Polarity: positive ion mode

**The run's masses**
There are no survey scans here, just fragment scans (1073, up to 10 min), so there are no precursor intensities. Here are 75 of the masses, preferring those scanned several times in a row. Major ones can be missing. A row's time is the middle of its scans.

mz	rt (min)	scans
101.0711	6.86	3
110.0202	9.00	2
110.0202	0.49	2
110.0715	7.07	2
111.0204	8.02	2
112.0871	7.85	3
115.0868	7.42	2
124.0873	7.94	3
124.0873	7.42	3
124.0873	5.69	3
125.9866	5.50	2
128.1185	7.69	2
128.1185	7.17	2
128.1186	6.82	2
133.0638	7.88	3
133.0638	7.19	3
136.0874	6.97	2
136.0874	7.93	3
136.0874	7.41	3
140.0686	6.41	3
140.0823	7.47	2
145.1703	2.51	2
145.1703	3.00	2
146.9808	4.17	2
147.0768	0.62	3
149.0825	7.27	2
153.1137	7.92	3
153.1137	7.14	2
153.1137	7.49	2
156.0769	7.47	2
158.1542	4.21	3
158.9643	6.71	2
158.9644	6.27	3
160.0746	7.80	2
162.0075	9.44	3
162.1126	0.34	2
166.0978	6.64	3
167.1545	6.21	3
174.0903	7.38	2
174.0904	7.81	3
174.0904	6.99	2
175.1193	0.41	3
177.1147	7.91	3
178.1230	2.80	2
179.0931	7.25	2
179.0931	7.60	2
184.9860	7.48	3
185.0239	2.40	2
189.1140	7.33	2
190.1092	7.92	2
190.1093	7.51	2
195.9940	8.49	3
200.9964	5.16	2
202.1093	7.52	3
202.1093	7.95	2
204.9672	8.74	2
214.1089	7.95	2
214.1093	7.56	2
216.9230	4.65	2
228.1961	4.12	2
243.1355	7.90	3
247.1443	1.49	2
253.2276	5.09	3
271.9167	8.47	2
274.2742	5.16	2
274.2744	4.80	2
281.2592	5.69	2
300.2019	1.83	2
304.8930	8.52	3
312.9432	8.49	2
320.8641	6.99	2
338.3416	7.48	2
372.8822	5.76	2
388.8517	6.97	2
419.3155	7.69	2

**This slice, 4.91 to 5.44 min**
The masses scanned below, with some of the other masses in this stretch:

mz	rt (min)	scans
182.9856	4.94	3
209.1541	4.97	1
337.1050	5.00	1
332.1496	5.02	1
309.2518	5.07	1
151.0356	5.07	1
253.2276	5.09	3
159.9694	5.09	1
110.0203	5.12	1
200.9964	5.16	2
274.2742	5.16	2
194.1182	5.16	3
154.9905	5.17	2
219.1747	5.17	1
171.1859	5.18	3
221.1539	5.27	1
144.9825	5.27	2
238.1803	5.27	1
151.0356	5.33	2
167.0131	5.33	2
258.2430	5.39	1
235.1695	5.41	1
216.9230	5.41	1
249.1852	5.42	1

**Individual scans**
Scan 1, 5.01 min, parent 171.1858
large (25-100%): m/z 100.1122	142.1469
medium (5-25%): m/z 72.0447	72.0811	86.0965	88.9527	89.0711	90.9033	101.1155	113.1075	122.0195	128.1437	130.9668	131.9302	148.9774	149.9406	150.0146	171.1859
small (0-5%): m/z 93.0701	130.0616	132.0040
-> Likely formula C10H22N2 ([M+H]+, ion C10H23N2+). Estimated probability 0.88.
Ranked candidates for C10H22N2 [M+H]+:
- N,N,N',N'-tetraethylethene-1,2-diamine, CCN(C=CN(CC)CC)CC, p=0.17
- not listed, p=0.83
Fragment ions:
- 72.0811 C4H10N+ loss of C6H13N
- 86.0965 C5H12N+ loss of C5H11N
- 100.1122 C6H14N+ loss of C4H9N
- 113.1075 C6H13N2+ loss of C4H10
- 128.1437 C8H18N+ loss of C2H5N
- 171.1859 C10H23N2+ precursor

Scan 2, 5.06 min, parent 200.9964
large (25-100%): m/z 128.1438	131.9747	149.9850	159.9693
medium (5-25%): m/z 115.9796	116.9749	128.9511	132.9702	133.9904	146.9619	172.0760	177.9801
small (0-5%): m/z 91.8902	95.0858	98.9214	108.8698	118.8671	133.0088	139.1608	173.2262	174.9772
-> Likely inorganic or metal-containing ion. Estimated probability 0.80.

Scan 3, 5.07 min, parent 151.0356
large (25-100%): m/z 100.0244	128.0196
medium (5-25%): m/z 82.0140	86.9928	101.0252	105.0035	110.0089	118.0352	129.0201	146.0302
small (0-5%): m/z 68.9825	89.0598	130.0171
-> Likely magnesium adduct ion: MgC5H7N2O2+. Estimated probability 0.79.

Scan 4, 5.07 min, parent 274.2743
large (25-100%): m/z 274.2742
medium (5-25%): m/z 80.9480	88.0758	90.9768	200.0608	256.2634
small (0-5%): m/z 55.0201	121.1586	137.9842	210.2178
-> Likely formula C16H35NO2 ([M+H]+, ion C16H36NO2+).

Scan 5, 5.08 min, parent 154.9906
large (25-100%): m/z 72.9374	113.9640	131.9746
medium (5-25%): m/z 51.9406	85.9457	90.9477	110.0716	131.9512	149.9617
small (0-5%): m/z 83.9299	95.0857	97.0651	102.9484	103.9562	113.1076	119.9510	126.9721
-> Likely inorganic or metal-containing ion. Estimated probability 0.80.

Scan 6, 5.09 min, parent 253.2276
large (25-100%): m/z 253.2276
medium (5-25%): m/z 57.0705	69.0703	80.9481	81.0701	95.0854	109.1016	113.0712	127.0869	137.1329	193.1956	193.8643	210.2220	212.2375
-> Ion formula probably C15H29N2O+. Estimated probability 0.74.
Ranked candidates:
- CC1(C)C2CCC(C2)C1(C)NC(=O)C[N+](C)(C)C as [M]+, p=0.17
- CC(C)C=C1CCCCC1N(C)C(=O)NC(C)C as [M+H]+, p=0.17
- CCC(C)=CCCC(C)=CC(=O)NCCCCN as [M+H]+ (in silico), p=0.03
- not listed, p=0.63
Fragment ions:
- 57.0705 C4H9+
- 69.0703 C5H9+
- 81.0701 C6H9+
- 95.0854 C7H11+
- 109.1016 C8H13+
- 113.0712 C5H9N2O+
- 127.0869 C6H11N2O+
- 137.1329 C10H17+
- 193.1956 C14H25+ loss of CH4N2O
- 210.2220 C14H28N+ loss of HNCO
- 253.2276 C15H29N2O+ precursor

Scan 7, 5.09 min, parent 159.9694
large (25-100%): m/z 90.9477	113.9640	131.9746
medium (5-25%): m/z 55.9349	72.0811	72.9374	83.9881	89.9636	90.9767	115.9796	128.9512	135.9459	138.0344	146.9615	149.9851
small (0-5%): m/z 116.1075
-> Likely inorganic or metal-containing ion. Estimated probability 0.80.

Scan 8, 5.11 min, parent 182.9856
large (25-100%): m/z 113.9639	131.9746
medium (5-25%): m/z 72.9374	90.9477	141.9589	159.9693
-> Likely inorganic or metal-containing ion. Estimated probability 0.80.

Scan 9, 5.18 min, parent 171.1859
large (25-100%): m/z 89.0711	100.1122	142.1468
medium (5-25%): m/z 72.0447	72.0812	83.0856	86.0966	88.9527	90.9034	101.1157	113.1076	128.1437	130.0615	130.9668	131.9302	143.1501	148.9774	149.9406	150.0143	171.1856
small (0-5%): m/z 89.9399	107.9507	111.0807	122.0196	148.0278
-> Likely formula C10H22N2 ([M+H]+, ion C10H23N2+). Estimated probability 0.88.
Ranked candidates for C10H22N2 [M+H]+:
- N,N,N',N'-tetraethylethene-1,2-diamine, CCN(C=CN(CC)CC)CC, p=0.17
- not listed, p=0.83
Fragment ions:
- 72.0812 C4H10N+ loss of C6H13N
- 83.0856 C6H11+ loss of C4H12N2
- 86.0966 C5H12N+ loss of C5H11N
- 100.1122 C6H14N+ loss of C4H9N
- 113.1076 C6H13N2+ loss of C4H10
- 128.1437 C8H18N+ loss of C2H5N
- 171.1856 C10H23N2+ precursor

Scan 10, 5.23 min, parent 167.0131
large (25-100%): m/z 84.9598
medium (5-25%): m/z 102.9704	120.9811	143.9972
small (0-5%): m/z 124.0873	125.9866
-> Likely inorganic or metal-containing ion. Estimated probability 0.80.

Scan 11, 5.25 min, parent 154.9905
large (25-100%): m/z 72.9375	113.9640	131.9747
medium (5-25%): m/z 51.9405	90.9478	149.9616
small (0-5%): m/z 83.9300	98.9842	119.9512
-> Likely inorganic or metal-containing ion. Estimated probability 0.80.

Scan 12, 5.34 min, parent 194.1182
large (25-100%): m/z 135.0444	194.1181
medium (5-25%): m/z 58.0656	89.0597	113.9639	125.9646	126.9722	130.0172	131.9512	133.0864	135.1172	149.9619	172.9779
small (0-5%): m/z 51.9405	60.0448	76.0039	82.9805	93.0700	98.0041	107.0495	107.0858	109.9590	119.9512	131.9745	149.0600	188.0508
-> Likely formula C11H15NO2 ([M+H]+, ion C11H16NO2+). This scan alone may not settle the call. Estimated probability 0.74.
Fragment ions:
- 58.0656 C3H8N+
- 60.0448 C2H6NO+
- 93.0700 C7H9+
- 107.0495 C7H7O+ loss of C4H9NO
- 107.0858 C8H11+ loss of C3H5NO2
- 135.0444 C8H7O2+ loss of C3H9N
- 135.1172 C10H15+ loss of CHNO2
- 149.0600 C9H9O2+ loss of C2H7N
- 194.1181 C11H16NO2+ precursor

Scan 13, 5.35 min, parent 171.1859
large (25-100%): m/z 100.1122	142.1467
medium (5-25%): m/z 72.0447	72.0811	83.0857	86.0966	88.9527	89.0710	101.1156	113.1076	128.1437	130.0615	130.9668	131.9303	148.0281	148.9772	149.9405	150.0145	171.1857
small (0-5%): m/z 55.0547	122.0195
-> Likely formula C10H22N2 ([M+H]+, ion C10H23N2+). Estimated probability 0.87.
Ranked candidates for C10H22N2 [M+H]+:
- N,N,N',N'-tetraethylethene-1,2-diamine, CCN(C=CN(CC)CC)CC, p=0.17
- not listed, p=0.83
Fragment ions:
- 72.0811 C4H10N+ loss of C6H13N
- 83.0857 C6H11+ loss of C4H12N2
- 86.0966 C5H12N+ loss of C5H11N
- 100.1122 C6H14N+ loss of C4H9N
- 113.1076 C6H13N2+ loss of C4H10
- 128.1437 C8H18N+ loss of C2H5N
- 171.1857 C10H23N2+ precursor

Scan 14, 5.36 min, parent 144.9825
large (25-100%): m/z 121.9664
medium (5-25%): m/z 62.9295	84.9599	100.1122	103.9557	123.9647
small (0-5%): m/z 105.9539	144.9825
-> Likely inorganic or metal-containing ion. Estimated probability 0.80.

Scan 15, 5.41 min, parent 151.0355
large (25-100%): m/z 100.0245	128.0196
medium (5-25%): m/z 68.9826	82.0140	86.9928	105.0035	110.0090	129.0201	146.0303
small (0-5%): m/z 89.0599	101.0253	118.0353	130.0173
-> Likely magnesium adduct ion: MgC5H7N2O2+. Estimated probability 0.79.

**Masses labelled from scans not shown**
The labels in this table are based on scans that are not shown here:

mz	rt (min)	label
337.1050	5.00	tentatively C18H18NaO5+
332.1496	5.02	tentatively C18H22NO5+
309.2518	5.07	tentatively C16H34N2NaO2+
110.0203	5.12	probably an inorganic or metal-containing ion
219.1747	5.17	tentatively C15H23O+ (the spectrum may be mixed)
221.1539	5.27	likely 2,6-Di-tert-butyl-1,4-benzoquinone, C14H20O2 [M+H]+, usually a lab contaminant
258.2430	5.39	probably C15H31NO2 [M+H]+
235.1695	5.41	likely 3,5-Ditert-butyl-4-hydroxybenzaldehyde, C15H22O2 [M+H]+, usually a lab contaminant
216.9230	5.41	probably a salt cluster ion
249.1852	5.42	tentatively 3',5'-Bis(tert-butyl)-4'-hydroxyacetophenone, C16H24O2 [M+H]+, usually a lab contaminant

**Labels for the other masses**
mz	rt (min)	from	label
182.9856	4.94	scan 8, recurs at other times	probably an inorganic or metal-containing ion (perhaps background, or a peak's tail)
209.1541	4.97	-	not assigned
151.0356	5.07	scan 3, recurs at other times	probably a magnesium adduct ion (perhaps background, or a peak's tail)
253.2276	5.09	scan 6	tentatively C15H29N2O+
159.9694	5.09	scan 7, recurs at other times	probably an inorganic or metal-containing ion (perhaps background, or a peak's tail)
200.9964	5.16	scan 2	probably an inorganic or metal-containing ion
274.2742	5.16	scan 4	probably C16H35NO2 [M+H]+
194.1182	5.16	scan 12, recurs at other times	probably C11H15NO2 [M+H]+ (perhaps background, or a peak's tail)
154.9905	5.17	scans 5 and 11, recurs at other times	probably an inorganic or metal-containing ion (perhaps background, or a peak's tail)
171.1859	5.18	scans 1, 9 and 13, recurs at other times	probably C10H22N2 [M+H]+ (perhaps background, or a peak's tail)
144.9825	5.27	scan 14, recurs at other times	probably an inorganic or metal-containing ion (perhaps background, or a peak's tail)
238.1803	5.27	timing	probably [M+NH4]+ of the molecule that gives 221.1539 (likely 2,6-Di-tert-butyl-1,4-benzoquinone), usually a lab contaminant
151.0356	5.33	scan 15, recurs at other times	probably a magnesium adduct ion (perhaps background, or a peak's tail)
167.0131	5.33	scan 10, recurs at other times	probably an inorganic or metal-containing ion (perhaps background, or a peak's tail)

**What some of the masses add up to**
- At 5.27 min, 2 masses probably come from one molecule, likely 2,6-Di-tert-butyl-1,4-benzoquinone (C14H20O2), usually a lab contaminant: 221.1539 [M+H]+ and 238.1803 [M+NH4]+.